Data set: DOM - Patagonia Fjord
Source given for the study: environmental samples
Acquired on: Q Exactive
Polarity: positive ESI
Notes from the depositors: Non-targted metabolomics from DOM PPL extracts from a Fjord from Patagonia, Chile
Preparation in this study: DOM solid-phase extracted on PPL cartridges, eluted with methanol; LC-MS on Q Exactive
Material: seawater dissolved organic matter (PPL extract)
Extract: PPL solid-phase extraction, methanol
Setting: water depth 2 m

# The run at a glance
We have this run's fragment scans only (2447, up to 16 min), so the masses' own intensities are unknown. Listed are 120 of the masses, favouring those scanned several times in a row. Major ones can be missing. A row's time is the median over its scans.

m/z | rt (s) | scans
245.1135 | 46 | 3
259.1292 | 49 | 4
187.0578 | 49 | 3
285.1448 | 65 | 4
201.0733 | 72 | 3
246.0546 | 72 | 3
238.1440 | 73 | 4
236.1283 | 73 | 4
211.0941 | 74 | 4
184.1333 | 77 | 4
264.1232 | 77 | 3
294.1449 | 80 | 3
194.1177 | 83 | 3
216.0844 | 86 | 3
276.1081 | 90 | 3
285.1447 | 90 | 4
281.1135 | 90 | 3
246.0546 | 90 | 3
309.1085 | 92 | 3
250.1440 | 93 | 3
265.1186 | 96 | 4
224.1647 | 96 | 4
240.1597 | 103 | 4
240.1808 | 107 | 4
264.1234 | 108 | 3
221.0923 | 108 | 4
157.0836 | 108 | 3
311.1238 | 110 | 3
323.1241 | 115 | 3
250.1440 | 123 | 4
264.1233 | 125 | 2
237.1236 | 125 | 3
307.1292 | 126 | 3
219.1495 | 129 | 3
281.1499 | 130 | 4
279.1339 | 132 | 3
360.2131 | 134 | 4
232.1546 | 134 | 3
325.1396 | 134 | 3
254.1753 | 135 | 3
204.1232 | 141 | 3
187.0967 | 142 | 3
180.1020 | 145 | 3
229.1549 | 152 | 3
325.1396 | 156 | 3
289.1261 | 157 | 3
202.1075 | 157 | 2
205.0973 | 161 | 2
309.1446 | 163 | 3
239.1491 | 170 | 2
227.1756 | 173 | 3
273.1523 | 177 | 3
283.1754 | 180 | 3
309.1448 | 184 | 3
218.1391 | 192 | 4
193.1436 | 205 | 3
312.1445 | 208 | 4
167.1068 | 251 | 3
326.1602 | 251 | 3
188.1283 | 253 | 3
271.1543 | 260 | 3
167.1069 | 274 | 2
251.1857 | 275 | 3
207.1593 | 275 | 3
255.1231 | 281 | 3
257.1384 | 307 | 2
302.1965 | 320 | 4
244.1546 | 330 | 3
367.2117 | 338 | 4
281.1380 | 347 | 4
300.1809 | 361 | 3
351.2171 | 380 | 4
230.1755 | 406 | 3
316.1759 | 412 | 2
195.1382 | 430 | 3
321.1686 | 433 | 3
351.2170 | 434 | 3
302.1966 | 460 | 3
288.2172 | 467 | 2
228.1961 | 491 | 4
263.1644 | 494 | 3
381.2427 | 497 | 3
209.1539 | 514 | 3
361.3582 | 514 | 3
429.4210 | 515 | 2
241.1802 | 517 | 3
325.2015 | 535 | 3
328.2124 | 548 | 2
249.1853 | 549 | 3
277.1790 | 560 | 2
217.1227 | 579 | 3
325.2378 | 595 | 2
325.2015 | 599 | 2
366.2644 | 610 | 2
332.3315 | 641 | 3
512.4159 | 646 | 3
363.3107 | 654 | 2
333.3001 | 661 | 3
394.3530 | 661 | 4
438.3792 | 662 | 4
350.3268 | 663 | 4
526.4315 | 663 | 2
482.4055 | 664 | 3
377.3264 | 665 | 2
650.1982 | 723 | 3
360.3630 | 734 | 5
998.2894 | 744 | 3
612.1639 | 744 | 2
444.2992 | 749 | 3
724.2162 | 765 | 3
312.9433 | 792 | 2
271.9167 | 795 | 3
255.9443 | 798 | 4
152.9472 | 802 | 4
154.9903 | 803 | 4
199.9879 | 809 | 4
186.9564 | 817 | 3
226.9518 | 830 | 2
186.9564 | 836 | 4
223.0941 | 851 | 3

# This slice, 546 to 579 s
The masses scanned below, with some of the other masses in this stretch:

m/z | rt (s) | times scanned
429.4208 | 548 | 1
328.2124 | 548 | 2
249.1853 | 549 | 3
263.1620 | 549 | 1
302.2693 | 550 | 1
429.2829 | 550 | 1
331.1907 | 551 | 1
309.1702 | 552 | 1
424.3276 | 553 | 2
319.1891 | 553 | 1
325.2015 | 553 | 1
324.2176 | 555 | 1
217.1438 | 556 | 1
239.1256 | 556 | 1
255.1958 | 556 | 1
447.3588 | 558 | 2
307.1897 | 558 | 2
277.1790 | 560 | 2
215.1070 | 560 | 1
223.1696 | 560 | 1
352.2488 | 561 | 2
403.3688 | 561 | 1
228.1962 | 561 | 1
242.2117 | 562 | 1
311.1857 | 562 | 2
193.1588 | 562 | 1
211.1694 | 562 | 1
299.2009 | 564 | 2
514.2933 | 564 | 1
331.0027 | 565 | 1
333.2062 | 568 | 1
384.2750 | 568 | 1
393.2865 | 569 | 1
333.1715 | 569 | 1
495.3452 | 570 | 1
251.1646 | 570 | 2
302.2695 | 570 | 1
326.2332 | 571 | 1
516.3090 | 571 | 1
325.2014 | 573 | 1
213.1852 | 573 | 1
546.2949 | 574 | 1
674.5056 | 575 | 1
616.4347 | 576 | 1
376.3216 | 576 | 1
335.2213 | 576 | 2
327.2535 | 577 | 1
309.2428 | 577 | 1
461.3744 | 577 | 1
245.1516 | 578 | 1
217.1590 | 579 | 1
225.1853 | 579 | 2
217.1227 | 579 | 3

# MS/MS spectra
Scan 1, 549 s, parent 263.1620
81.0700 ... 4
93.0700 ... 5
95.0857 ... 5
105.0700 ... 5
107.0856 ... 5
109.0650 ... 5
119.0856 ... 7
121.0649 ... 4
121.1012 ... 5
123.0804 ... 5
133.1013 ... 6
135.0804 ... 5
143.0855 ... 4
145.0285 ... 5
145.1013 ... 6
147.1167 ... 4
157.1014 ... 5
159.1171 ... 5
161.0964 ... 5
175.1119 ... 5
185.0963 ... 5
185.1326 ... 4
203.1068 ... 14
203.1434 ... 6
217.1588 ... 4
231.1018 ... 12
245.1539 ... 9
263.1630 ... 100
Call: Ion formula C14H24NaO3+; adduct and structure open. This ion alone may not settle the call.
Peaks: 81.0700 = C6H9+; 93.0700 = C7H9+; 95.0857 = C7H11+; 105.0700 = C8H9+; 107.0856 = C8H11+; 109.0650 = C7H9O+; 119.0856 = C9H11+; 121.0649 = C8H9O+; 135.0804 = C9H11O+; 143.0855 = C11H11+; 145.1013 = C11H13+; 147.1167 = C11H15+; 157.1014 = C12H13+; 159.1171 = C12H15+; 161.0964 = C11H13O+; 175.1119 = C12H15O+; 185.1326 = C14H17+; 203.1434 = C14H19O+; 263.1630 = C14H24NaO3+ precursor

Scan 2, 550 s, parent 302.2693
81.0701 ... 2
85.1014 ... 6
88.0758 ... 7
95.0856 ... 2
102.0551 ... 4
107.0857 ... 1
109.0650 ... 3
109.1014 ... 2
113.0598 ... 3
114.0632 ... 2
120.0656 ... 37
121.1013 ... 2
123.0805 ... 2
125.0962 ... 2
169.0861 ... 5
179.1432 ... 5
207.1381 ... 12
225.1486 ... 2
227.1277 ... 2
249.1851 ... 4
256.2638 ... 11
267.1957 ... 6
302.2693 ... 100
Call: [M+H]+ of C17H35NO3; probably CCCCCCCCCCCCCNC(C(=O)O)C(C)O or a near isomer.
Peaks: 81.0701 = C6H9+; 85.1014 = C6H13+; 88.0758 = C4H10NO+; 95.0856 = C7H11+; 102.0551 = C4H8NO2+; 107.0857 = C8H11+; 109.0650 = C7H9O+; 109.1014 = C8H13+; 113.0598 = C6H9O2+; 120.0656 = C4H10NO3+; 125.0962 = C8H13O+; 256.2638 = C16H34NO+; 302.2693 = C17H36NO3+ precursor
Candidates for C17H35NO3 [M+H]+, with the chance of each: CCCCCCCCCCCCCNC(C(=O)O)C(C)O (39%); 3-hydroxy-2-(tetradecylamino)propanoic acid, CCCCCCCCCCCCCCNC(CO)C(=O)O (3%); none of these (58%)

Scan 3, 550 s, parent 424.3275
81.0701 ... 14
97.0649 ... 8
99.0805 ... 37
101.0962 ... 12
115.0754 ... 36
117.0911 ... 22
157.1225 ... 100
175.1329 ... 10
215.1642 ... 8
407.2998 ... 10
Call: Tentatively C=CCOCC(C)OCC(C)OCC(C)OCC(C)OCC(C)OCC(C)O or a related isomer (C21H42O7, [M+NH4]+). Class: Organooxygen compounds.
Peaks: 81.0701 = C6H9+; 97.0649 = C6H9O+; 99.0805 = C6H11O+; 101.0962 = C6H13O+; 115.0754 = C6H11O2+; 117.0911 = C6H13O2+; 157.1225 = C9H17O2+; 175.1329 = C9H19O3+; 215.1642 = C12H23O3+; 407.2998 = C21H43O7+
Candidates for C21H42O7 [M+NH4]+, with the chance of each: C=CCOCC(C)OCC(C)OCC(C)OCC(C)OCC(C)OCC(C)O (41%); none of these (59%)

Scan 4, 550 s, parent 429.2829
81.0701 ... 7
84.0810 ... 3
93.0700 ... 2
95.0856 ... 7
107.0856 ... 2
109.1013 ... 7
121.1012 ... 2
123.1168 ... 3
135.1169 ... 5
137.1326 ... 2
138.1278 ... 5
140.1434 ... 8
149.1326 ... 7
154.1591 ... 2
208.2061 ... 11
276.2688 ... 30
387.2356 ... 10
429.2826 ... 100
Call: Appears at about the same time as scan 3, and together they fit one molecule, C21H42O7, as [M+NH4]+ there and [M+Na]+ here. So this ion is probably C21H42NaO7+.

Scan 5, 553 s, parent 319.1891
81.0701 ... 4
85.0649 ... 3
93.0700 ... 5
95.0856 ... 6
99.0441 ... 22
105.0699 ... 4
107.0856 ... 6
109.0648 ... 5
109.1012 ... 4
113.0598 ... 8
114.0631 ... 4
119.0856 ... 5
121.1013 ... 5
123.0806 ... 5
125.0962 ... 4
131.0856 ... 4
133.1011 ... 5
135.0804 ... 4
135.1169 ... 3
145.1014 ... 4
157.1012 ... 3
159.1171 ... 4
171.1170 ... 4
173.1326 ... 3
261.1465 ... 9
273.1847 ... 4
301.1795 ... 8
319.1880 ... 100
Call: By mass alone: 173.1326 C13H17+, 171.1170 C13H15+, 159.1171 C12H15+, 157.1012 C12H13+, 145.1014 C11H13+, 135.1169 C10H15+, 135.0804 C9H11O+, 131.0856 C10H11+, 125.0962 C8H13O+, 119.0856 C9H11+, 113.0598 C6H9O2+, 109.1012 C8H13+, 109.0648 C7H9O+, 107.0856 C8H11+, 105.0699 C8H9+, 99.0441 C5H7O2+, 95.0856 C7H11+, 93.0700 C7H9+, 85.0649 C5H9O+, 81.0701 C6H9+.

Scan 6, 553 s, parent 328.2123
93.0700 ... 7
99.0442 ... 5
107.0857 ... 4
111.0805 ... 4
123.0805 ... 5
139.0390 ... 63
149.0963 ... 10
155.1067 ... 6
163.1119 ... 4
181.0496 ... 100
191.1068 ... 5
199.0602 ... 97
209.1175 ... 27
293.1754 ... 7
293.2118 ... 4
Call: C17H30NO5+; most likely C17H26O5 as [M+NH4]+. No structure assigned.
Peaks: 93.0700 = C7H9+; 99.0442 = C5H7O2+; 107.0857 = C8H11+; 111.0805 = C7H11O+; 139.0390 = C7H7O3+; 149.0963 = C10H13O+; 155.1067 = C9H15O2+; 163.1119 = C11H15O+; 199.0602 = C9H11O5+; 209.1175 = C12H17O3+; 293.1754 = C17H25O4+

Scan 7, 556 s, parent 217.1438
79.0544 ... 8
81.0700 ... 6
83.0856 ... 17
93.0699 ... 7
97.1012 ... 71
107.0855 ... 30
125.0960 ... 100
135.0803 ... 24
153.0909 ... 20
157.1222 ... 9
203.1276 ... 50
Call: [M+H]+ of C11H20O4, probably Dimethyl azelate, COC(=O)CCCCCCCC(=O)OC. Class: Fatty Acyls.
Peaks: 79.0544 = C6H7+; 81.0700 = C6H9+; 83.0856 = C6H11+; 93.0699 = C7H9+; 97.1012 = C7H13+; 107.0855 = C8H11+; 125.0960 = C8H13O+; 135.0803 = C9H11O+; 153.0909 = C9H13O2+; 157.1222 = C9H17O2+ from *CCCCCCCC(=O)OC; 203.1276 = C10H19O4+
Candidates for C11H20O4 [M+H]+, with the chance of each: Dimethyl azelate, COC(=O)CCCCCCCC(=O)OC (71%); 10-Methoxy-10-oxodecanoic acid, COC(=O)CCCCCCCCC(=O)O (4%); none of these (25%)

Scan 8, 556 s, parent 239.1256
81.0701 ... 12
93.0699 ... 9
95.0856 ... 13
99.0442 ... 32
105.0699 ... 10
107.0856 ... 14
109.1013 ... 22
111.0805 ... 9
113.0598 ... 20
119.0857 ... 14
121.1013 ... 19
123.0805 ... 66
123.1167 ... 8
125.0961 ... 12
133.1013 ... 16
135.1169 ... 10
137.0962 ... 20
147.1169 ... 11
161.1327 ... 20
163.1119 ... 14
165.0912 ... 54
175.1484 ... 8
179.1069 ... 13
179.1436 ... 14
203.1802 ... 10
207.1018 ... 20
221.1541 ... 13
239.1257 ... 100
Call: Ion formula probably C11H20NaO4+. This scan alone may not settle the call.
Peaks: 81.0701 = C6H9+; 93.0699 = C7H9+; 95.0856 = C7H11+; 99.0442 = C5H7O2+; 105.0699 = C8H9+; 107.0856 = C8H11+; 109.1013 = C8H13+; 111.0805 = C7H11O+; 113.0598 = C6H9O2+; 119.0857 = C9H11+; 123.1167 = C9H15+; 125.0961 = C8H13O+; 135.1169 = C10H15+; 137.0962 = C9H13O+; 147.1169 = C11H15+; 163.1119 = C11H15O+; 165.0912 = C10H13O2+; 179.1069 = C11H15O2+; 239.1257 = C11H20NaO4+ precursor

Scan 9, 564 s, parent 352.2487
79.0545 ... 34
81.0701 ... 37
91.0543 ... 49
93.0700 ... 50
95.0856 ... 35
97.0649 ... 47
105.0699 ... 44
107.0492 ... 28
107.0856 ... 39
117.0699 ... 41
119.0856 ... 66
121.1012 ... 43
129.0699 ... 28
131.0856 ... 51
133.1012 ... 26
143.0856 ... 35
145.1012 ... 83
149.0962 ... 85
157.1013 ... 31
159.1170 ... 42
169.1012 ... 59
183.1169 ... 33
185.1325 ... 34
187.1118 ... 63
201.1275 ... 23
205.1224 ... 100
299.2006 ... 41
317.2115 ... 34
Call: A weak lead: FA 20:5;O2, C20H30O4, [M+NH4]+.
Peaks: 79.0545 = C6H7+; 81.0701 = C6H9+; 91.0543 = C7H7+; 93.0700 = C7H9+; 95.0856 = C7H11+; 97.0649 = C6H9O+; 105.0699 = C8H9+; 107.0492 = C7H7O+; 107.0856 = C8H11+; 117.0699 = C9H9+; 119.0856 = C9H11+; 129.0699 = C10H9+; 131.0856 = C10H11+; 143.0856 = C11H11+; 145.1012 = C11H13+; 149.0962 = C10H13O+; 157.1013 = C12H13+; 159.1170 = C12H15+; 169.1012 = C13H13+; 183.1169 = C14H15+; 185.1325 = C14H17+; 187.1118 = C13H15O+; 205.1224 = C13H17O2+; 299.2006 = C20H27O2+; 317.2115 = C20H29O3+

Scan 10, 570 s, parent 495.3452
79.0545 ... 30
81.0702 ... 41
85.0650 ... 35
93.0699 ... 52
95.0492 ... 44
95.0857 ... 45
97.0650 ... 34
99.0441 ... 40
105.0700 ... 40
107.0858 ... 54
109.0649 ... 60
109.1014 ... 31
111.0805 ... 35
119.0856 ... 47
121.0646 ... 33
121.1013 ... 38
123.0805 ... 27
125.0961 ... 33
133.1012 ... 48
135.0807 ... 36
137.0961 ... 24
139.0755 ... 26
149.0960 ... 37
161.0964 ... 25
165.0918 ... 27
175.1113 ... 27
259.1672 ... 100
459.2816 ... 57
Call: By mass alone: 149.0960 C10H13O+, 139.0755 C8H11O2+, 137.0961 C9H13O+, 135.0807 C9H11O+, 125.0961 C8H13O+, 121.0646 C8H9O+, 119.0856 C9H11+, 111.0805 C7H11O+, 109.1014 C8H13+, 109.0649 C7H9O+, 107.0858 C8H11+, 105.0700 C8H9+, 99.0441 C5H7O2+, 97.0650 C6H9O+, 95.0857 C7H11+, 95.0492 C6H7O+, 93.0699 C7H9+, 85.0650 C5H9O+, 81.0702 C6H9+, 79.0545 C6H7+.

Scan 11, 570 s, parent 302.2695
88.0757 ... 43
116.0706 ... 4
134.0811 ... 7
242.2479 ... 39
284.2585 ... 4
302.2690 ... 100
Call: Ion formula C17H36NO3+; adduct and structure open. Class: Carboxylic acids and derivatives.
Peaks: 88.0757 = C4H10NO+; 116.0706 = C5H10NO2+; 134.0811 = C5H12NO3+; 242.2479 = C15H32NO+; 284.2585 = C17H34NO2+; 302.2690 = C17H36NO3+ precursor

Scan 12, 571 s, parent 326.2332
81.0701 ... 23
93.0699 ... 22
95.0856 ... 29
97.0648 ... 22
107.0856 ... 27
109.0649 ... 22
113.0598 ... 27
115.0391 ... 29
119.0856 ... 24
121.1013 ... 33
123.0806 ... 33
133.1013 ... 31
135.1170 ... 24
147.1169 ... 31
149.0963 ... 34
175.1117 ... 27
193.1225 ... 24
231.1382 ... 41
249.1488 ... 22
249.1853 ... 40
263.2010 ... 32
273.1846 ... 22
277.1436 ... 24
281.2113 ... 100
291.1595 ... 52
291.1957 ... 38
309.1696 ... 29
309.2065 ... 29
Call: C18H32NO4+; most likely C18H28O4 as [M+NH4]+. No structure assigned.
Peaks: 81.0701 = C6H9+; 93.0699 = C7H9+; 95.0856 = C7H11+; 97.0648 = C6H9O+; 107.0856 = C8H11+; 109.0649 = C7H9O+; 113.0598 = C6H9O2+; 115.0391 = C5H7O3+; 119.0856 = C9H11+; 135.1170 = C10H15+; 147.1169 = C11H15+; 149.0963 = C10H13O+; 175.1117 = C12H15O+; 193.1225 = C12H17O2+; 231.1382 = C15H19O2+; 249.1488 = C15H21O3+; 249.1853 = C16H25O2+; 263.2010 = C17H27O2+; 273.1846 = C18H25O2+; 281.2113 = C17H29O3+; 291.1957 = C18H27O3+; 309.2065 = C18H29O4+

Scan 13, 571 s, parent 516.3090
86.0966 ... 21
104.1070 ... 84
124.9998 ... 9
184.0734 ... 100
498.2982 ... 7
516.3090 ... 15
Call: Level 3: LPC 18:4 | C26H46NO7P | [M+H]+. Double-bond position and branching are not determined.
Peaks: 86.0966 = C5H12N+; 104.1070 = C5H14NO+; 124.9998 = C2H6O4P+; 184.0734 = C5H15NO4P+; 498.2982 = C26H45NO6P+; 516.3090 = C26H47NO7P+ precursor

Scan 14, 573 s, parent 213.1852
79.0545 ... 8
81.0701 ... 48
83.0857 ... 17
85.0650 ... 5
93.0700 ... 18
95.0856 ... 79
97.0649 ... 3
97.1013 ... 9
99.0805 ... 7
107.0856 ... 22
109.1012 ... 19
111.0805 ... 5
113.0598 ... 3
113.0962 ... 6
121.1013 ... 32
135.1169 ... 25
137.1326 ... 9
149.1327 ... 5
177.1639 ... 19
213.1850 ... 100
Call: C13H25O2+; most likely C13H24O2 as [M+H]+. No structure assigned.
Peaks: 79.0545 = C6H7+; 81.0701 = C6H9+; 83.0857 = C6H11+; 85.0650 = C5H9O+; 93.0700 = C7H9+; 95.0856 = C7H11+; 97.0649 = C6H9O+; 97.1013 = C7H13+; 99.0805 = C6H11O+; 107.0856 = C8H11+; 109.1012 = C8H13+; 111.0805 = C7H11O+; 113.0598 = C6H9O2+; 113.0962 = C7H13O+; 135.1169 = C10H15+; 137.1326 = C10H17+; 149.1327 = C11H17+; 177.1639 = C13H21+; 213.1850 = C13H25O2+ precursor

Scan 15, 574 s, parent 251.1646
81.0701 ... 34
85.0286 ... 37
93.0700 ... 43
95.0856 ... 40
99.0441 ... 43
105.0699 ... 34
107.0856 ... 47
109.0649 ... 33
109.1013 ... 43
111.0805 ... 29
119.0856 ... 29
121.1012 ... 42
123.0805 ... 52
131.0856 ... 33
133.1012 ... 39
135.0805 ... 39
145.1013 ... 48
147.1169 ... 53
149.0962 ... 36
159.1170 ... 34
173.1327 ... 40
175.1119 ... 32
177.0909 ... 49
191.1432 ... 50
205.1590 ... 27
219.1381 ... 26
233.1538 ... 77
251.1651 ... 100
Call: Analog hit: 1-methyl-4-(6-methylhept-5-en-2-yl)-2,3-dioxabicyclo[2.2.2]oct-5-ene | CC(C)=CCCC(C)C12C=CC(C)(CC1)OO2 | [M+H]+ | delta +13.9793 | +O -H2. That gives C15H22O3 ([M+H]+). The link is tentative.
Peaks: 81.0701 = C6H9+; 85.0286 = C4H5O2+; 93.0700 = C7H9+; 95.0856 = C7H11+; 99.0441 = C5H7O2+; 105.0699 = C8H9+; 107.0856 = C8H11+; 109.0649 = C7H9O+; 109.1013 = C8H13+; 111.0805 = C7H11O+; 119.0856 = C9H11+; 131.0856 = C10H11+; 135.0805 = C9H11O+; 145.1013 = C11H13+; 147.1169 = C11H15+; 149.0962 = C10H13O+; 159.1170 = C12H15+; 175.1119 = C12H15O+; 177.0909 = C11H13O2+; 191.1432 = C13H19O+; 205.1590 = C14H21O+; 233.1538 = C15H21O2+; 251.1651 = C15H23O3+ precursor

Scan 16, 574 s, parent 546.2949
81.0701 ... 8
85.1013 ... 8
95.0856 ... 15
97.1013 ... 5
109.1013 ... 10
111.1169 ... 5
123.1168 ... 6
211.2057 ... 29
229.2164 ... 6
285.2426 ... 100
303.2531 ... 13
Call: A weak lead: SQMG 14:0, C23H44O11S, [M+NH4]+.
Peaks: 81.0701 = C6H9+; 85.1013 = C6H13+; 95.0856 = C7H11+; 97.1013 = C7H13+; 109.1013 = C8H13+; 111.1169 = C8H15+; 123.1168 = C9H15+; 211.2057 = C14H27O+; 229.2164 = C14H29O2+; 285.2426 = C17H33O3+; 303.2531 = C17H35O4+

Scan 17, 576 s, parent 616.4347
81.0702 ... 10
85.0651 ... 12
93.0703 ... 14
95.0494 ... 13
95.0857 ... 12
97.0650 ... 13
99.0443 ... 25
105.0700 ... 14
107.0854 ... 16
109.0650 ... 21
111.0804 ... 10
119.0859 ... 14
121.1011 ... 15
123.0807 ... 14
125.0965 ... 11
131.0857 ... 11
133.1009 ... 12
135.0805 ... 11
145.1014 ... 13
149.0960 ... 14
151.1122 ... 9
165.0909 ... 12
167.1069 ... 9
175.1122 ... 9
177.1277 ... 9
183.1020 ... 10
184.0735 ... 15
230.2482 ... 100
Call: Formula candidates: C33H63NO7P+, score 0.58. If right, neutral C33H62NO7P, [M+H]+. Under C33H63NO7P+: assigned ions: 230.2482 C14H32NO+, 184.0735 C5H15NO4P+, 183.1020 C10H15O3+, 177.1277 C12H17O+, 175.1122 C12H15O+, 167.1069 C10H15O2+, 165.0909 C10H13O2+, 151.1122 C10H15O+, 149.0960 C10H13O+, 145.1014 C11H13+, 135.0805 C9H11O+, 131.0857 C10H11+, 125.0965 C8H13O+, 119.0859 C9H11+, 111.0804 C7H11O+, 109.0650 C7H9O+, 107.0854 C8H11+, 105.0700 C8H9+, 99.0443 C5H7O2+, 97.0650 C6H9O+, 95.0857 C7H11+, 95.0494 C6H7O+, 93.0703 C7H9+, 85.0651 C5H9O+, 81.0702 C6H9+.

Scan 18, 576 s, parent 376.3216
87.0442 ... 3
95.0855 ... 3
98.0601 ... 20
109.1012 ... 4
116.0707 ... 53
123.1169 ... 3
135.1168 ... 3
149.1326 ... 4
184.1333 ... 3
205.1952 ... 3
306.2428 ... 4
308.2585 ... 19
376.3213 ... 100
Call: Ion formula C24H42NO2+; adduct and structure open.
Peaks: 87.0442 = C4H7O2+; 95.0855 = C7H11+; 98.0601 = C5H8NO+; 109.1012 = C8H13+; 116.0707 = C5H10NO2+; 123.1169 = C9H15+; 135.1168 = C10H15+; 149.1326 = C11H17+; 184.1333 = C10H18NO2+; 205.1952 = C15H25+; 306.2428 = C19H32NO2+; 308.2585 = C19H34NO2+; 376.3213 = C24H42NO2+ precursor

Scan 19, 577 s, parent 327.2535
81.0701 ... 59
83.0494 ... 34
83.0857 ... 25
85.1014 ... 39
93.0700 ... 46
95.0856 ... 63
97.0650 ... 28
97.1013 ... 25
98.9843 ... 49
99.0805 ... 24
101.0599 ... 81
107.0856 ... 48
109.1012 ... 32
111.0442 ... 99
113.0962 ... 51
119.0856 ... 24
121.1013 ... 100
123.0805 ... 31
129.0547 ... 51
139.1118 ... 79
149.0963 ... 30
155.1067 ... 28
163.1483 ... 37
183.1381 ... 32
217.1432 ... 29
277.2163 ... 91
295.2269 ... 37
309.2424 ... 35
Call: C19H35O4+; most likely C19H34O4 as [M+H]+. No structure assigned.
Peaks: 81.0701 = C6H9+; 83.0494 = C5H7O+; 83.0857 = C6H11+; 85.1014 = C6H13+; 93.0700 = C7H9+; 95.0856 = C7H11+; 97.0650 = C6H9O+; 97.1013 = C7H13+; 99.0805 = C6H11O+; 101.0599 = C5H9O2+; 107.0856 = C8H11+; 109.1012 = C8H13+; 111.0442 = C6H7O2+; 113.0962 = C7H13O+; 119.0856 = C9H11+; 129.0547 = C6H9O3+; 139.1118 = C9H15O+; 149.0963 = C10H13O+; 155.1067 = C9H15O2+; 163.1483 = C12H19+; 183.1381 = C11H19O2+; 217.1432 = C11H21O4+; 277.2163 = C18H29O2+; 295.2269 = C18H31O3+; 309.2424 = C19H33O3+

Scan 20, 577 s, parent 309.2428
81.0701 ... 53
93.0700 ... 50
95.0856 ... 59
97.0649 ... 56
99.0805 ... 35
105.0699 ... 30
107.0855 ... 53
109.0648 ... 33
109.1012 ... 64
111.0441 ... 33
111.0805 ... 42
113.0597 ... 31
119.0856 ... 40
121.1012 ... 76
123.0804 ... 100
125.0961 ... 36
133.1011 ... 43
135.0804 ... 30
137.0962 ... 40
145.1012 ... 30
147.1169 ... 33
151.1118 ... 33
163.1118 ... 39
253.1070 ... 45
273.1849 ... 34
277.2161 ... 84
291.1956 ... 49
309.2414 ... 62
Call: Comes out with scan 19, and together they fit one molecule, C19H34O4, as [M+H]+ there and [M+H-H2O]+ here. That would make the ion C19H33O3+.
Peaks: 81.0701 = C6H9+; 93.0700 = C7H9+; 95.0856 = C7H11+; 97.0649 = C6H9O+; 99.0805 = C6H11O+; 105.0699 = C8H9+; 107.0855 = C8H11+; 109.0648 = C7H9O+; 109.1012 = C8H13+; 111.0441 = C6H7O2+; 111.0805 = C7H11O+; 113.0597 = C6H9O2+; 119.0856 = C9H11+; 125.0961 = C8H13O+; 135.0804 = C9H11O+; 137.0962 = C9H13O+; 145.1012 = C11H13+; 147.1169 = C11H15+; 151.1118 = C10H15O+; 163.1118 = C11H15O+; 277.2161 = C18H29O2+; 309.2414 = C19H33O3+ precursor

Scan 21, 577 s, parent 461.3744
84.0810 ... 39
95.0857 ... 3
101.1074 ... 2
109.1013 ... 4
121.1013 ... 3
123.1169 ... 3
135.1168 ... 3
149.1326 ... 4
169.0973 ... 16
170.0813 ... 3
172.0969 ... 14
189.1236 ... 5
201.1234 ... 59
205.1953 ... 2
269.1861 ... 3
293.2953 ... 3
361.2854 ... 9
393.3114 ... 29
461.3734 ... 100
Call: C28H49N2O3+; most likely C28H48N2O3 as [M+H]+. No structure assigned.
Peaks: 84.0810 = C5H10N+; 95.0857 = C7H11+; 101.1074 = C5H13N2+; 109.1013 = C8H13+; 123.1169 = C9H15+; 135.1168 = C10H15+; 149.1326 = C11H17+; 169.0973 = C8H13N2O2+; 170.0813 = C8H12NO3+; 172.0969 = C8H14NO3+; 189.1236 = C8H17N2O3+; 201.1234 = C9H17N2O3+; 205.1953 = C15H25+; 269.1861 = C14H25N2O3+; 293.2953 = C19H37N2+; 361.2854 = C22H37N2O2+; 393.3114 = C23H41N2O3+; 461.3734 = C28H49N2O3+ precursor

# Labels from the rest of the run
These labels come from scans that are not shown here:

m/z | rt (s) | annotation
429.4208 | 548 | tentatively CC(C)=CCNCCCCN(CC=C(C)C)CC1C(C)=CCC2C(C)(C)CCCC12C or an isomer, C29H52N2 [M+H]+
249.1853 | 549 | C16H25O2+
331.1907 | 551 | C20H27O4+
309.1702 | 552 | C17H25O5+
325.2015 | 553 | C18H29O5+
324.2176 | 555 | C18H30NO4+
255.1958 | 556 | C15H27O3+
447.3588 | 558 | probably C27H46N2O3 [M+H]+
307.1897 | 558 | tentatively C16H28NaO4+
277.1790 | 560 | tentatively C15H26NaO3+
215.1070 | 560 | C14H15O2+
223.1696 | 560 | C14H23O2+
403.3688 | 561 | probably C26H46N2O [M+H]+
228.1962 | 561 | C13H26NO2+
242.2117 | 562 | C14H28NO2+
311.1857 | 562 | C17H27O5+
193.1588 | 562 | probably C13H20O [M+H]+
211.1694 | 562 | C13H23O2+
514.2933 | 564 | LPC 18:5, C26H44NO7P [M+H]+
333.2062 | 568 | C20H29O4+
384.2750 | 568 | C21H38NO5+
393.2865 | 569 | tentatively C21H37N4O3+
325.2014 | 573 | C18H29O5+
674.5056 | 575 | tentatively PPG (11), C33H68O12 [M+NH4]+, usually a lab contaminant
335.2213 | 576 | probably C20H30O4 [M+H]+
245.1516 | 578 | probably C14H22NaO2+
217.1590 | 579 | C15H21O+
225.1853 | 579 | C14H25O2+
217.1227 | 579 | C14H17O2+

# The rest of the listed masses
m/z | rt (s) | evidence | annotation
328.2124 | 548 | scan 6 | probably C17H26O5 [M+NH4]+
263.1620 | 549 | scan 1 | probably C14H24NaO3+
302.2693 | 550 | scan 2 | likely CCCCCCCCCCCCCNC(C(=O)O)C(C)O or an isomer, C17H35NO3 [M+H]+
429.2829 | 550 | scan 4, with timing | probably [M+Na]+ of the molecule that gives 424.3276 (tentatively C=CCOCC(C)OCC(C)OCC(C)OCC(C)OCC(C)OCC(C)O or an isomer), usually a lab contaminant
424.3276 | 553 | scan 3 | tentatively C=CCOCC(C)OCC(C)OCC(C)OCC(C)OCC(C)OCC(C)O or an isomer, C21H42O7 [M+NH4]+, usually a lab contaminant
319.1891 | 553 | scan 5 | unassigned
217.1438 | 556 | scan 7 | likely Dimethyl azelate, C11H20O4 [M+H]+
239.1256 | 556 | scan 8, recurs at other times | tentatively C11H20NaO4+ (perhaps background, or a peak's tail)
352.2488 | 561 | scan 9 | tentatively FA 20:5;O2, C20H30O4 [M+NH4]+
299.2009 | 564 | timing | probably [M+H-2H2O]+ of the molecule that gives 352.2488 (tentatively FA 20:5;O2)
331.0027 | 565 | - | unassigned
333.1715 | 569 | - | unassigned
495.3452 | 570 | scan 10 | unassigned
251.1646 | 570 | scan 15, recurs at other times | probably C15H22O3 [M+H]+ (perhaps background, or a peak's tail)
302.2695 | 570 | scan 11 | C17H36NO3+
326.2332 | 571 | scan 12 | probably C18H28O4 [M+NH4]+
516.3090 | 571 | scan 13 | LPC 18:4, C26H46NO7P [M+H]+
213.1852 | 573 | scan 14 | probably C13H24O2 [M+H]+
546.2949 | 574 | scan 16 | tentatively SQMG 14:0, C23H44O11S [M+NH4]+
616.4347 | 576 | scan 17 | unassigned
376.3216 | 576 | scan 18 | C24H42NO2+
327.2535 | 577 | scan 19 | probably C19H34O4 [M+H]+
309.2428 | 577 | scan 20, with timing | probably [M+H-H2O]+ of the molecule that gives 327.2535 (C19H34O4)
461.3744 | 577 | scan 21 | probably C28H48N2O3 [M+H]+

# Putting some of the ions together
- At 553 s, 2 masses probably come from one molecule, tentatively C=CCOCC(C)OCC(C)OCC(C)OCC(C)OCC(C)OCC(C)O or an isomer (C21H42O7), usually a lab contaminant: 424.3276 [M+NH4]+ and 429.2829 [M+Na]+.
- At 561 s, 2 masses probably come from one molecule, tentatively FA 20:5;O2 (C20H30O4): 352.2488 [M+NH4]+ and 299.2009 [M+H-2H2O]+.
- At 577 s, 2 masses probably come from one molecule, C19H34O4: 327.2535 [M+H]+ and 309.2428 [M+H-H2O]+.